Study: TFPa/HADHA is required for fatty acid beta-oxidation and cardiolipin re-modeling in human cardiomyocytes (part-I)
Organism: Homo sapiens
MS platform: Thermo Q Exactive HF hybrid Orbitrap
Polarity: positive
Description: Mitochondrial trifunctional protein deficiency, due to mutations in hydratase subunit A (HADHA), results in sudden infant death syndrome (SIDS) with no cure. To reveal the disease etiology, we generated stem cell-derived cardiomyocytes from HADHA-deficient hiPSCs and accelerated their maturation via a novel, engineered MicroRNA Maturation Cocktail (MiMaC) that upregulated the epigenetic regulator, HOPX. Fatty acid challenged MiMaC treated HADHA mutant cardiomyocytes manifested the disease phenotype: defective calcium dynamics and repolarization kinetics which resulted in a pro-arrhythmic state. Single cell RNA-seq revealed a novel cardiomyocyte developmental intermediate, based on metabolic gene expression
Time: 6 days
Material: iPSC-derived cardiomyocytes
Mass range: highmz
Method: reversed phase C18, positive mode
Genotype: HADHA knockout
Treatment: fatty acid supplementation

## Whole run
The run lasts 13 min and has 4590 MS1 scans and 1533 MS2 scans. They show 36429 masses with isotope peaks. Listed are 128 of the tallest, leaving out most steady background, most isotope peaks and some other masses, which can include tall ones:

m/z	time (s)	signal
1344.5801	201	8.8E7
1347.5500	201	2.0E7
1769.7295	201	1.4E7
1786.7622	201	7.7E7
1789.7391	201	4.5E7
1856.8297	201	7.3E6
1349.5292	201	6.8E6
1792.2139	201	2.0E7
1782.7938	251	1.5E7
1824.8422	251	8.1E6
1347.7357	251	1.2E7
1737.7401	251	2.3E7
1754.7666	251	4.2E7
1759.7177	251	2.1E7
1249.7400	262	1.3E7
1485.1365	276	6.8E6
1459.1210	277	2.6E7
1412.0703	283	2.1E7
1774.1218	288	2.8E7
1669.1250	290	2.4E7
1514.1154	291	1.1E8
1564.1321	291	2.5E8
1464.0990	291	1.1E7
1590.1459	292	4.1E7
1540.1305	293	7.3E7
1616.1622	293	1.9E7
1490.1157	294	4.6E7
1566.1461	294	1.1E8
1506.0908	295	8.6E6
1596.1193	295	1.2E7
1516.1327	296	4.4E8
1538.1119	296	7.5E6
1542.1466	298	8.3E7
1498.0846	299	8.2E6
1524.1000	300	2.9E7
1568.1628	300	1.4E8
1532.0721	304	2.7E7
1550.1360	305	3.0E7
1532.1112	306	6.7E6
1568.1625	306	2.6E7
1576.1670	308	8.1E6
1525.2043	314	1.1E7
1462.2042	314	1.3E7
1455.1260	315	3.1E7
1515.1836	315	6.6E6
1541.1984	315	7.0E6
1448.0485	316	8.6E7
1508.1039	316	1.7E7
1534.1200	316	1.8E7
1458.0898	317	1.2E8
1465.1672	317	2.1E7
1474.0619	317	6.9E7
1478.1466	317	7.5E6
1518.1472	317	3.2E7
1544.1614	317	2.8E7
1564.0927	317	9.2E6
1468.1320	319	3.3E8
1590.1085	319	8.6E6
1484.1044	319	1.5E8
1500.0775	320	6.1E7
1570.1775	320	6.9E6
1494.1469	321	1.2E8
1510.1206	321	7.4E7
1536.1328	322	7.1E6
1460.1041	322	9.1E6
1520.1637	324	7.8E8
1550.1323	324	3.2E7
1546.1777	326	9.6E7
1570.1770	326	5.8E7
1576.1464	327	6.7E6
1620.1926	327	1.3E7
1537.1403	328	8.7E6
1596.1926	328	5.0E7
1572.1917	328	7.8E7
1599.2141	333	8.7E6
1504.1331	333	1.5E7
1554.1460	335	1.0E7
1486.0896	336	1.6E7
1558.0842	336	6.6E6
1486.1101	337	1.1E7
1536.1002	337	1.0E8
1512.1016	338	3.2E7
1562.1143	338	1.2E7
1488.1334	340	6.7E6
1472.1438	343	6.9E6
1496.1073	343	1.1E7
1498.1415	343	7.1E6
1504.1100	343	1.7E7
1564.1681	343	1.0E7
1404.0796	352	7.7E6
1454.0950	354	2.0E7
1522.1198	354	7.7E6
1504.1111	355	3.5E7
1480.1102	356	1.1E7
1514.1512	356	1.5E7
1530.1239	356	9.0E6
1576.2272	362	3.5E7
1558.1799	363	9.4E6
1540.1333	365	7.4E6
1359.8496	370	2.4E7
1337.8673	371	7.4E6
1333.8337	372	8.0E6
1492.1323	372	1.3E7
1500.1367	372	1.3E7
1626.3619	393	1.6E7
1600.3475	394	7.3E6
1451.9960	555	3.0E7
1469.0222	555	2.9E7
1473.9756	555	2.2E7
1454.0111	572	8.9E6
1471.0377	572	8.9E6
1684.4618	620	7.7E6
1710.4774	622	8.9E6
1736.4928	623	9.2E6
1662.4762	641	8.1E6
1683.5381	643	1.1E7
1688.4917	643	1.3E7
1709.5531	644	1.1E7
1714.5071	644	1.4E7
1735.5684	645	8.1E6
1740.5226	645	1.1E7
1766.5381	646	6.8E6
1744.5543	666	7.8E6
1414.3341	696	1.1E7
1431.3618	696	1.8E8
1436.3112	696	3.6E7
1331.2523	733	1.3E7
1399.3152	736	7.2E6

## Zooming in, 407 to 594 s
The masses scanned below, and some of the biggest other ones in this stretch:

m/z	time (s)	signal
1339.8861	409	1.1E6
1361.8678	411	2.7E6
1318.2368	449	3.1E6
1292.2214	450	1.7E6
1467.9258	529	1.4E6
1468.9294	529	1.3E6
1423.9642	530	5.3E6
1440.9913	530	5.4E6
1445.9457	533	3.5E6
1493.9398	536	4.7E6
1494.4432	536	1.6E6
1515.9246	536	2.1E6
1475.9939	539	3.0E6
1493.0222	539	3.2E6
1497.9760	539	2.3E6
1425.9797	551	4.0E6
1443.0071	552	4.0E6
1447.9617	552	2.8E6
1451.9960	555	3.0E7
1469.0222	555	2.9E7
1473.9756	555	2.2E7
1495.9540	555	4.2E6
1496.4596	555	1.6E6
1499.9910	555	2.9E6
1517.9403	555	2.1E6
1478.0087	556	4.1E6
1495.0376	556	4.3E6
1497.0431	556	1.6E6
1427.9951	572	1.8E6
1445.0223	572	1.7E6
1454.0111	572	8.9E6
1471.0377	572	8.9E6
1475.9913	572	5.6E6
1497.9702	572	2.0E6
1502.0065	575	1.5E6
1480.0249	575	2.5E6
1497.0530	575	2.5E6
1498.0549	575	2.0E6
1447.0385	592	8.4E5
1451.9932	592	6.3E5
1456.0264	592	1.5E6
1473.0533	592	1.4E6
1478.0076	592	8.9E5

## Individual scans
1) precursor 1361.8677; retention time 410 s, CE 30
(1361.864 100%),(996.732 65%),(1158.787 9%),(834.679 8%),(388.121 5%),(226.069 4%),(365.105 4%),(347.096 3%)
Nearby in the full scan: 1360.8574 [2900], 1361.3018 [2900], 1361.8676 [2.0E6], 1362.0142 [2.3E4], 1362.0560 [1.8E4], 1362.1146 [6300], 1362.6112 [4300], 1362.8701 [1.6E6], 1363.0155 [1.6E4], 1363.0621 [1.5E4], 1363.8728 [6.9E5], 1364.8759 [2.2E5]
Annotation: Ion C68H126N2NaO23+, likely [M+Na]+ of C68H126N2O23; structure open.
Peak formulas, by exact mass: 226.069 = C8H13NNaO5+ | 388.121 = C14H23NNaO10+ | 1361.864 = C68H126N2NaO23+ precursor
Candidates for C68H126N2O23 [M+Na]+, with the chance of each: iGb4Cer d18:1/24:0, CCCCCCCCCCCCCC=CC(O)C(COC1OC(CO)C(OC2OC(CO)C(O)C(OC3OC(CO)C(O)C(OC4OC(CO)C(O)C(O)C4NC(C)=O)C3O)C2O)C(O)C1O)NC(=O)CCCCCCCCCCCCCCCCCCCCCCC (0.05) | Gb4Cer d18:1/24:0, CCCCCCCCCCCCCC=CC(O)C(COC1OC(CO)C(OC2OC(CO)C(OC3OC(CO)C(O)C(OC4OC(CO)C(O)C(O)C4NC(C)=O)C3O)C(O)C2O)C(O)C1O)NC(=O)CCCCCCCCCCCCCCCCCCCCCCC (0.05) | something else (0.90)

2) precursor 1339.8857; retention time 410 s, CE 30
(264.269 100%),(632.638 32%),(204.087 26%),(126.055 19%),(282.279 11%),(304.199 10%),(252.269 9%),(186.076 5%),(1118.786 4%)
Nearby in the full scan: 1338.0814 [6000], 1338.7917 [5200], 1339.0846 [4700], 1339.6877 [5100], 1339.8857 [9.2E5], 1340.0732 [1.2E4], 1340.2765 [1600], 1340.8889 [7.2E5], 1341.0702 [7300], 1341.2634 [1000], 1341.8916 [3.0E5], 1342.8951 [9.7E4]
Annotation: Ion C68H127N2O23+, likely [M+H]+ of C68H126N2O23; structure open. Class: Sphingolipids.
Peak formulas, by exact mass: 126.055 = C6H8NO2+ | 186.076 = C8H12NO4+ | 204.087 = C8H14NO5+ | 252.269 = C17H34N+ | 264.269 = C18H34N+ | 282.279 = C18H36NO+
Candidates for C68H126N2O23 [M+H]+, with the chance of each: Gb4Cer d18:1/24:0, CCCCCCCCCCCCCC=CC(O)C(COC1OC(CO)C(OC2OC(CO)C(OC3OC(CO)C(O)C(OC4OC(CO)C(O)C(O)C4NC(C)=O)C3O)C(O)C2O)C(O)C1O)NC(=O)CCCCCCCCCCCCCCCCCCCCCCC (0.09) | GA1 d18:1/24:0, CCCCCCCCCCCCCC=CC(O)C(COC1OC(CO)C(OC2OC(CO)C(OC3OC(CO)C(O)C(OC4OC(CO)C(O)C(O)C4O)C3NC(C)=O)C(O)C2O)C(O)C1O)NC(=O)CCCCCCCCCCCCCCCCCCCCCCC (0.03) | something else (0.88)

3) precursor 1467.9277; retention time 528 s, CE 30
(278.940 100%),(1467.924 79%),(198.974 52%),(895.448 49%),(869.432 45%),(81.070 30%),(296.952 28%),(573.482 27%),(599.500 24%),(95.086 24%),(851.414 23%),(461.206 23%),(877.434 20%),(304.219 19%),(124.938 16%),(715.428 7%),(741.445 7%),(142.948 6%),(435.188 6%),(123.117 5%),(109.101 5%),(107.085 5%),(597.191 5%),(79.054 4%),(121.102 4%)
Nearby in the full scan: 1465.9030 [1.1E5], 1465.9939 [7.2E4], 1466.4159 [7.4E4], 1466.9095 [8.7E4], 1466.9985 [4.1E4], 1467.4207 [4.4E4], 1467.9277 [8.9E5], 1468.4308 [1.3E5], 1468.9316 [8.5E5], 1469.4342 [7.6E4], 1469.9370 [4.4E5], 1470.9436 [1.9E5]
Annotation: Fragments with one fitting formula: 123.117 C9H15+, 109.101 C8H13+, 107.085 C8H11+, 95.086 C7H11+, 81.070 C6H9+.

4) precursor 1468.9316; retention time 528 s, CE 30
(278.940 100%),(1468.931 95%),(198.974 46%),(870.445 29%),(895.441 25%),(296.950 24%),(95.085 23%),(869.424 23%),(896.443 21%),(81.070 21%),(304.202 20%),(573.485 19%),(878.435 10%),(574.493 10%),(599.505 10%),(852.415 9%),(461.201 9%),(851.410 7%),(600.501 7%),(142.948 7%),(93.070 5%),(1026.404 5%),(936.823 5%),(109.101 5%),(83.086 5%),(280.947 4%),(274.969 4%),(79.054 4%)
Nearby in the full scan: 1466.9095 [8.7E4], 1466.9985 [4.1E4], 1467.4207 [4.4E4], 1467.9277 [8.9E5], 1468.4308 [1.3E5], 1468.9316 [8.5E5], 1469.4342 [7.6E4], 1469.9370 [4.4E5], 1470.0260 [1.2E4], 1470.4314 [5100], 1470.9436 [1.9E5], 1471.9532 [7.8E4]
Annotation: Fragments with one fitting formula: 95.085 C7H11+, 93.070 C7H9+, 81.070 C6H9+.

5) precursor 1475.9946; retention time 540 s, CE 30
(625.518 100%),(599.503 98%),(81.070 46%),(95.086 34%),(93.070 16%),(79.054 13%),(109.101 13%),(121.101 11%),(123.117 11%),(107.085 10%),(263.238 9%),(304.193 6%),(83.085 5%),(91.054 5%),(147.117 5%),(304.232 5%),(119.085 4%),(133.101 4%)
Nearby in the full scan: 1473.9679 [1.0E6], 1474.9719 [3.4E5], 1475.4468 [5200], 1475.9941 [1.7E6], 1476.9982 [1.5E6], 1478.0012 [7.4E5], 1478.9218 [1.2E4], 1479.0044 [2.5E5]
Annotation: Best ion formula, uncertain: C83H145O17P2+. Some main peaks are unassigned, so the spectrum may be mixed.

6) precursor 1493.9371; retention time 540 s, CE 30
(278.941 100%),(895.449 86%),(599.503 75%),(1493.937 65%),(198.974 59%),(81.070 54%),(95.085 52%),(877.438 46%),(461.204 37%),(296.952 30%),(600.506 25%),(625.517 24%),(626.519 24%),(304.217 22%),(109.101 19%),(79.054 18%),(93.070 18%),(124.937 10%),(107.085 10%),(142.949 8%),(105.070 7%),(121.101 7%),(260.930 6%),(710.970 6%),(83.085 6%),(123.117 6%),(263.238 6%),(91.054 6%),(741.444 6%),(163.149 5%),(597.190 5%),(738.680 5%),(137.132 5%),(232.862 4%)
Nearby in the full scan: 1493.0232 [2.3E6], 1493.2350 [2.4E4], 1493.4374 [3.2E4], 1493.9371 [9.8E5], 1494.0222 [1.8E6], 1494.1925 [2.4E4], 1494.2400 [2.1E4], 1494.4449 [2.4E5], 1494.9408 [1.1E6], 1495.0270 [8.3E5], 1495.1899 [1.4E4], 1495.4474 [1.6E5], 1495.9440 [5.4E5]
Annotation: Fragments with one fitting formula: 163.149 C12H19+, 123.117 C9H15+, 121.101 C9H13+, 109.101 C8H13+, 107.085 C8H11+, 105.070 C8H9+, 95.085 C7H11+, 93.070 C7H9+, 91.054 C7H7+, 83.085 C6H11+, 81.070 C6H9+, 79.054 C6H7+. The spectrum may be mixed.

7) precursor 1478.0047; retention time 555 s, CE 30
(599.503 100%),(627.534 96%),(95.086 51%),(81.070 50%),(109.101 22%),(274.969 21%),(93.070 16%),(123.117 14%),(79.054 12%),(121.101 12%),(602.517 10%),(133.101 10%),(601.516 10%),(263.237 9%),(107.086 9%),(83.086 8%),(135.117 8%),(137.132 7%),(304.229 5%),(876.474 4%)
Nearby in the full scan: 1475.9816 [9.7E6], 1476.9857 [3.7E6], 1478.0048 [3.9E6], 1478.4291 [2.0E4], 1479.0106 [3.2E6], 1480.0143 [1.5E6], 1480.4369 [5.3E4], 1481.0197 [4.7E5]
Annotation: Best ion formula, uncertain: C83H147O17P2+.

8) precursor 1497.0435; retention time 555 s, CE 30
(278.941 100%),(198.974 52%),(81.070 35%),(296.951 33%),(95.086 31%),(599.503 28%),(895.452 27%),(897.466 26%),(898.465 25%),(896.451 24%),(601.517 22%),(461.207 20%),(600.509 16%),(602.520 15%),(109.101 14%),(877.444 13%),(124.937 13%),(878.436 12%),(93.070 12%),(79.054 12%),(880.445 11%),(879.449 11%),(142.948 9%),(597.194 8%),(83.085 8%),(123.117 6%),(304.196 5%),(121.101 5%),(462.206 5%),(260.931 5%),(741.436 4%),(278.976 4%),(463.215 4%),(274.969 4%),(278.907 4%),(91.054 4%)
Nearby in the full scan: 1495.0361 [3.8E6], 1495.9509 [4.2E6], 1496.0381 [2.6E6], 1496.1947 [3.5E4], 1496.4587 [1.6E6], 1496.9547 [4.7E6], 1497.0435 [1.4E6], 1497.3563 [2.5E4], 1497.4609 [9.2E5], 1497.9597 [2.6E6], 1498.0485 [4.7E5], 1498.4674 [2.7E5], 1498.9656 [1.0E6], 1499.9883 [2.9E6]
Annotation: Best ion formula, uncertain: C83H150NO17P2+. What was isolated is the M+2 isotope of that ion. The spectrum may be mixed.

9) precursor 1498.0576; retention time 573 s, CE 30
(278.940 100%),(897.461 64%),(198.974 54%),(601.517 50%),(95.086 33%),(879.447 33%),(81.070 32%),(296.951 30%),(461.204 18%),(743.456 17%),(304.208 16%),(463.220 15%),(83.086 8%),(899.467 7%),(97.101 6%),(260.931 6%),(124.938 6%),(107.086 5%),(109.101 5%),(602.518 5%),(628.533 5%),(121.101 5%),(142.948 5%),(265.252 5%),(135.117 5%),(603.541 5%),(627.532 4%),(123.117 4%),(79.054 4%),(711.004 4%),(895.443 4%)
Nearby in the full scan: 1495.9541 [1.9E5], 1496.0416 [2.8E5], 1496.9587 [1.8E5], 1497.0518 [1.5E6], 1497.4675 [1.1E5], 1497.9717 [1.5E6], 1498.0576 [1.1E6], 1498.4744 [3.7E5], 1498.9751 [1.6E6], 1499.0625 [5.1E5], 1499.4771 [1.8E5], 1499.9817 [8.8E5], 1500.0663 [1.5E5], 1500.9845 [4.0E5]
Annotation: Best ion formula, uncertain: C83H152NO17P2+. What was isolated is the M+1 isotope of that ion. The spectrum may be mixed.

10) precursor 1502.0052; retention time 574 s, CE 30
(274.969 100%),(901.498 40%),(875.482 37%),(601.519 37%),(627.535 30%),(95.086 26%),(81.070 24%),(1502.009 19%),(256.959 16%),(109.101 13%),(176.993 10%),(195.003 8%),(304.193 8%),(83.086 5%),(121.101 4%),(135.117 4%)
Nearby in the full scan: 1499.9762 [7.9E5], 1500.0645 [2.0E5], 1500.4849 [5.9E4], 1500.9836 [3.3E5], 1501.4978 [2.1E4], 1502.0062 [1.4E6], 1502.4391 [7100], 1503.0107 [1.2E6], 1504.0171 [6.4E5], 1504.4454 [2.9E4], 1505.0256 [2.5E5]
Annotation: Tentatively the lipid CL 74:7 (C83H148O17P2, [M+Na]+). Another ion of the same compound would help confirm this.
Peak formulas, by exact mass: 81.070 = C6H9+ | 83.086 = C6H11+ | 95.086 = C7H11+ | 109.101 = C8H13+ | 121.101 = C9H13+ | 135.117 = C10H15+ | 176.993 = C3H7NaO5P+ | 195.003 = C3H9NaO6P+ | 256.959 = C3H8NaO8P2+ | 274.969 = C3H10NaO9P2+ | 1502.009 = C83H148NaO17P2+ precursor

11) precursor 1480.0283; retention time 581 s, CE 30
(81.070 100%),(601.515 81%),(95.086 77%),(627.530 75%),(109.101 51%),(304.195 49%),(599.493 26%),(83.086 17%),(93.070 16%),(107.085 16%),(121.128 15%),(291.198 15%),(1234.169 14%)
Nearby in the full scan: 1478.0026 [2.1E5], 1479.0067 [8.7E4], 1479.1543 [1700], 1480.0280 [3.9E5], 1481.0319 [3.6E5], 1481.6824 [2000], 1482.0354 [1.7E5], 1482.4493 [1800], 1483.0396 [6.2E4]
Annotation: Comes out with scan 10, and the two masses fit one molecule, C83H148O17P2, as [M+Na]+ there and [M+H]+ here. Tentatively the lipid CL 74:7 (C83H148O17P2, [M+H]+).
Peak formulas, by exact mass: 81.070 = C6H9+ | 83.086 = C6H11+ | 93.070 = C7H9+ | 95.086 = C7H11+ | 107.085 = C8H11+ | 109.101 = C8H13+

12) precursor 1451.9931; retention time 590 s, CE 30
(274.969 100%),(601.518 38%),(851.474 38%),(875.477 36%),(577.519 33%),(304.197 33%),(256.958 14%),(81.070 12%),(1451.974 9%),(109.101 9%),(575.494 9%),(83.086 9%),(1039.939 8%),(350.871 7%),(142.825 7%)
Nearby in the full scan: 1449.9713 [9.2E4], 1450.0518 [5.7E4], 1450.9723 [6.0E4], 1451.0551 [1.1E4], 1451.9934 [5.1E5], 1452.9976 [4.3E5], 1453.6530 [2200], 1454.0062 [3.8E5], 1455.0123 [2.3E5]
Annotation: Best ion formula, uncertain: C79H146NaO17P2+. Another ion of the same compound would help confirm this.

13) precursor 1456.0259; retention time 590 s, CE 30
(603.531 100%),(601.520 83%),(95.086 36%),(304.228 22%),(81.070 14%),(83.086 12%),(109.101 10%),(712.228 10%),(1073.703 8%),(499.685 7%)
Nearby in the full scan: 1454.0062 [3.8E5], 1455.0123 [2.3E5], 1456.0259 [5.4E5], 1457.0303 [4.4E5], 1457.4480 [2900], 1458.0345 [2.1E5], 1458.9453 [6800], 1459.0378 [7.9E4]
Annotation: Ion formula C81H149O17P2+; adduct and structure open. Another ion of the same compound would help confirm this. Some main peaks are unassigned, so the spectrum may be mixed.

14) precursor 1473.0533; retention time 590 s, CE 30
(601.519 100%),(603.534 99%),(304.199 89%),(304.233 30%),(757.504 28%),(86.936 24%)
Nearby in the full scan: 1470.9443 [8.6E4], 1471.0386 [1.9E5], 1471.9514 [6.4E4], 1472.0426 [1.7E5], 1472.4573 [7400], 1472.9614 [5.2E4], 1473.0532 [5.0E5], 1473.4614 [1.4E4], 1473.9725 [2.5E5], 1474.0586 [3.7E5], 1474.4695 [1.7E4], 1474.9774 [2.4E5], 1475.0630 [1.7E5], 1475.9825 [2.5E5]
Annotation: Comes out with scan 13, and the two masses fit one molecule, C81H148O17P2, as [M+H]+ there and [M+NH4]+ here. So this ion is probably C81H152NO17P2+.

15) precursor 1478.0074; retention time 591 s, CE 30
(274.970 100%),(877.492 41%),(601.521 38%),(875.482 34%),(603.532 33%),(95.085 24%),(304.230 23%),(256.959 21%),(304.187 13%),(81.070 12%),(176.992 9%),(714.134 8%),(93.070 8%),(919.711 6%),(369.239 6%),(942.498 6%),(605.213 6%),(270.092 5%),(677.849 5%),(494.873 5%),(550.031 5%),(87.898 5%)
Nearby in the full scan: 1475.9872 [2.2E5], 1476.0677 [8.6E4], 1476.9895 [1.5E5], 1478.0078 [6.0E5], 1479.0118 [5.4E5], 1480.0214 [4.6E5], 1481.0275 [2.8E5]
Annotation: Comes out with scan 13, and the two masses fit one molecule, C81H148O17P2, as [M+H]+ there and [M+Na]+ here. So this ion is probably C81H148NaO17P2+.
Peak formulas, by exact mass: 81.070 = C6H9+ | 93.070 = C7H9+ | 95.085 = C7H11+ | 176.992 = C3H7NaO5P+ | 256.959 = C3H8NaO8P2+ | 274.970 = C3H10NaO9P2+

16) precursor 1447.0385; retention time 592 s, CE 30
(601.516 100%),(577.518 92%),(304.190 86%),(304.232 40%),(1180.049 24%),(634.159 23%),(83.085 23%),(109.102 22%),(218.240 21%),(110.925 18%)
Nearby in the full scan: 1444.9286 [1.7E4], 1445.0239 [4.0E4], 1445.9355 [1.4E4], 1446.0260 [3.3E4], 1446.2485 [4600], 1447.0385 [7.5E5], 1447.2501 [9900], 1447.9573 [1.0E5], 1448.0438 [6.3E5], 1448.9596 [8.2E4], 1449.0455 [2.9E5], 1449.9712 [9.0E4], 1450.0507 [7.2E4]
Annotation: Best ion formula, uncertain: C79H150NO17P2+. Some main peaks are unassigned, so the spectrum may be mixed.

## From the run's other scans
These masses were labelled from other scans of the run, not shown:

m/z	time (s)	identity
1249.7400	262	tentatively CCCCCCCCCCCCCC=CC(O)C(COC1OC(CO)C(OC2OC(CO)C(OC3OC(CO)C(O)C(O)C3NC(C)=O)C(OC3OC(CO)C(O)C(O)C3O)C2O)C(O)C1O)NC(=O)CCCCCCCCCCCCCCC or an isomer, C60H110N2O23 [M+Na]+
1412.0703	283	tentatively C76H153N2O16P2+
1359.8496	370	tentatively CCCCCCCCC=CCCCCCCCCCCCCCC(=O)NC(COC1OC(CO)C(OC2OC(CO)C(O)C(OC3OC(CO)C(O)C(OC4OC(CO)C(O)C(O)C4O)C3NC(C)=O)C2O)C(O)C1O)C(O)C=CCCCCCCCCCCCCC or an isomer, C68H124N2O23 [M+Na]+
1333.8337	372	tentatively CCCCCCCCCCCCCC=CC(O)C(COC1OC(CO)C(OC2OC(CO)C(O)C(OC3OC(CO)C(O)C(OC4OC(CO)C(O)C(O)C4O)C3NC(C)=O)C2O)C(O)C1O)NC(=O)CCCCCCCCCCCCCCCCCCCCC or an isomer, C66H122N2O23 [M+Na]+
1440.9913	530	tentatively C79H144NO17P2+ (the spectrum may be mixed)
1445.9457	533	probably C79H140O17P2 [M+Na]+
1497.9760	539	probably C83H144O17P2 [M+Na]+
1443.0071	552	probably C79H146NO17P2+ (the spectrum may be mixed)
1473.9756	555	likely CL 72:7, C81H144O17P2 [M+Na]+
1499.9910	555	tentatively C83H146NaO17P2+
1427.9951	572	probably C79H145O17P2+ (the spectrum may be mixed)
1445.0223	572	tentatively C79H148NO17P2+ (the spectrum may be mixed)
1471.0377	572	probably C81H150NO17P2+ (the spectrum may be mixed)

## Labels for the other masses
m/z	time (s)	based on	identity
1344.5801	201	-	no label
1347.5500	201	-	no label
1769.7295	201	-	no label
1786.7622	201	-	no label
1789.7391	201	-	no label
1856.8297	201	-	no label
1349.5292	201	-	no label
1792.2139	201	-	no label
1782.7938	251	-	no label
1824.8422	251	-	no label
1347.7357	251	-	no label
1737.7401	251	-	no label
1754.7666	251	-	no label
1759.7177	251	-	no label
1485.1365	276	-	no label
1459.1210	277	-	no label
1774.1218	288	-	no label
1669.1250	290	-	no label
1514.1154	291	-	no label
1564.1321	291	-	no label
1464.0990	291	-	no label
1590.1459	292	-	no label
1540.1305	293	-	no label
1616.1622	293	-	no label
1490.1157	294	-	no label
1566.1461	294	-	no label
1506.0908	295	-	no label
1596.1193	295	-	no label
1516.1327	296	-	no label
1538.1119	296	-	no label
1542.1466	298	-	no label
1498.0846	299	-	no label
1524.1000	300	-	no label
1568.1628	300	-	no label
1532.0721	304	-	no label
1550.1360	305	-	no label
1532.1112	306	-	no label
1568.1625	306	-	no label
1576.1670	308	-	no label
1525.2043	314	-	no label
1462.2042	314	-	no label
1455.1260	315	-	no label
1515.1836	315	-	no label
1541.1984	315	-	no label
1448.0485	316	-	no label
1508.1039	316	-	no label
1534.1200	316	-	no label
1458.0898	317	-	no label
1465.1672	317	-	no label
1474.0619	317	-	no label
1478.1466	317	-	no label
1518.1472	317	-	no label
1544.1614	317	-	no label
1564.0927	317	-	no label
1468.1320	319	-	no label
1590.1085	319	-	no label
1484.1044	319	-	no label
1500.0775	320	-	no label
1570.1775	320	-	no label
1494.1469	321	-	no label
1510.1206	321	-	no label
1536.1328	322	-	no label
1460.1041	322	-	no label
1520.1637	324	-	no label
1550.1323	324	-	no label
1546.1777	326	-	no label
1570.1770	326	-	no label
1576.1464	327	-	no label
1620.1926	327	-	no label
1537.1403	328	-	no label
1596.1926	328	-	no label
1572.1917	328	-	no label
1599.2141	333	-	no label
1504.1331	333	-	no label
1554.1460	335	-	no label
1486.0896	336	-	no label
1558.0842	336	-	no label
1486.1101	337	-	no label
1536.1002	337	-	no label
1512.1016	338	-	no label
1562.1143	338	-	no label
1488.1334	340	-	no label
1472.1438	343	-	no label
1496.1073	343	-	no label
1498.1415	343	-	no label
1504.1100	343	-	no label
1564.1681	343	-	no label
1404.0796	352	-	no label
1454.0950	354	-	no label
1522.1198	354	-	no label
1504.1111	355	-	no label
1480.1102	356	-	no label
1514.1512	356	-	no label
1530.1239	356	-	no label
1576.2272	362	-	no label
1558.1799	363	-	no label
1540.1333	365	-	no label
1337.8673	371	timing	probably [M+H]+ of the molecule that gives 1359.8496 (C68H124N2O23)
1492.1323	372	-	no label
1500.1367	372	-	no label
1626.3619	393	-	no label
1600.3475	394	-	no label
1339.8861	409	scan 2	probably C68H126N2O23 [M+H]+
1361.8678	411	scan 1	probably C68H126N2O23 [M+Na]+
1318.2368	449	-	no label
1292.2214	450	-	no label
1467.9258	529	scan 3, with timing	probably [M+2Na-H]+ of the molecule that gives 1440.9913 (tentatively C79H140O17P2)
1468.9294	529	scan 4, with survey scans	probably an isotope peak of 1467.9258
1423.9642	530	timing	probably [M+H]+ of the molecule that gives 1440.9913 (tentatively C79H140O17P2)
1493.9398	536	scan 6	no label
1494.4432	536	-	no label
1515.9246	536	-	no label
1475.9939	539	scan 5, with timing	probably [M+H]+ of the molecule that gives 1497.9760 (C83H144O17P2)
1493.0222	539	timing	probably [M+NH4]+ of the molecule that gives 1497.9760 (C83H144O17P2)
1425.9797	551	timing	probably [M+H]+ of the molecule that gives 1443.0071 (C79H142O17P2)
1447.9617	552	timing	probably [M+Na]+ of the molecule that gives 1443.0071 (C79H142O17P2)
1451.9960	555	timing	probably [M+H]+ of the molecule that gives 1473.9756 (likely CL 72:7)
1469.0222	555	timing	probably [M+NH4]+ of the molecule that gives 1473.9756 (likely CL 72:7)
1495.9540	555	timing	probably [M+2Na-H]+ of the molecule that gives 1473.9756 (likely CL 72:7)
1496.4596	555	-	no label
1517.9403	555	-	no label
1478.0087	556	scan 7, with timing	probably [M+H]+ of the molecule that gives 1499.9910 (tentatively C83H146O17P2)
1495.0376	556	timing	probably [M+NH4]+ of the molecule that gives 1499.9910 (tentatively C83H146O17P2)
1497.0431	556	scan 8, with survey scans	probably an isotope peak of 1495.0376
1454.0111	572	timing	probably [M+H]+ of the molecule that gives 1471.0377 (C81H146O17P2)
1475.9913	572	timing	probably [M+Na]+ of the molecule that gives 1471.0377 (C81H146O17P2)
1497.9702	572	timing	probably [M+2Na-H]+ of the molecule that gives 1471.0377 (C81H146O17P2)
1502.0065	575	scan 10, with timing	probably [M+Na]+ of the molecule that gives 1480.0249 (tentatively CL 74:7)
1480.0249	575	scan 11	tentatively CL 74:7, C83H148O17P2 [M+H]+
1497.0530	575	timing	probably [M+NH4]+ of the molecule that gives 1480.0249 (tentatively CL 74:7)
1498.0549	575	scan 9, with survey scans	probably an isotope peak of 1497.0530
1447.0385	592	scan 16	tentatively C79H150NO17P2+ (the spectrum may be mixed)
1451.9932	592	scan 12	tentatively C79H146NaO17P2+
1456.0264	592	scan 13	probably C81H149O17P2+ (the spectrum may be mixed), which with 1478.0076 and 1473.0533 fits [M+H]+ of C81H148O17P2
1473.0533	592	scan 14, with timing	probably [M+NH4]+ of the molecule that gives 1456.0264 (C81H148O17P2)
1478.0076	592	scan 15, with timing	probably [M+Na]+ of the molecule that gives 1456.0264 (C81H148O17P2)
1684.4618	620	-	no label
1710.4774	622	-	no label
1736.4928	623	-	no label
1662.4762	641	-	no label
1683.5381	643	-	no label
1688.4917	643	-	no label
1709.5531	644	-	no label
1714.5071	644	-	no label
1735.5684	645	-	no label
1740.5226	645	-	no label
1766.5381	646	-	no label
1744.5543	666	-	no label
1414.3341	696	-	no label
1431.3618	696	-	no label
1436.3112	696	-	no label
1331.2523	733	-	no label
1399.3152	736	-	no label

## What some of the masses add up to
- At 370 s, 2 masses probably come from one molecule, tentatively CCCCCCCCC=CCCCCCCCCCCCCCC(=O)NC(COC1OC(CO)C(OC2OC(CO)C(O)C(OC3OC(CO)C(O)C(OC4OC(CO)C(O)C(O)C4O)C3NC(C)=O)C2O)C(O)C1O)C(O)C=CCCCCCCCCCCCCC or an isomer (C68H124N2O23): 1359.8496 [M+Na]+ and 1337.8673 [M+H]+.
- At 530 s, 3 masses probably come from one molecule, C79H140O17P2: 1440.9913 [M+NH4]+, 1423.9642 [M+H]+ and 1467.9258 [M+2Na-H]+.
- At 539 s, 3 masses probably come from one molecule, C83H144O17P2: 1497.9760 [M+Na]+, 1475.9939 [M+H]+ and 1493.0222 [M+NH4]+.
- At 552 s, 3 masses probably come from one molecule, C79H142O17P2: 1443.0071 [M+NH4]+, 1425.9797 [M+H]+ and 1447.9617 [M+Na]+.
- At 555 s, 4 masses probably come from one molecule, likely CL 72:7 (C81H144O17P2): 1473.9756 [M+Na]+, 1451.9960 [M+H]+, 1469.0222 [M+NH4]+ and 1495.9540 [M+2Na-H]+.
- At 555 s, 3 masses probably come from one molecule, C83H146O17P2: 1499.9910 [M+Na]+, 1478.0087 [M+H]+ and 1495.0376 [M+NH4]+.
- At 572 s, 4 masses probably come from one molecule, C81H146O17P2: 1471.0377 [M+NH4]+, 1454.0111 [M+H]+, 1475.9913 [M+Na]+ and 1497.9702 [M+2Na-H]+.
- At 575 s, 3 masses probably come from one molecule, tentatively CL 74:7 (C83H148O17P2): 1480.0249 [M+H]+, 1502.0065 [M+Na]+ and 1497.0530 [M+NH4]+.
- At 592 s, 3 masses probably come from one molecule, C81H148O17P2: 1456.0264 [M+H]+, 1478.0076 [M+Na]+ and 1473.0533 [M+NH4]+.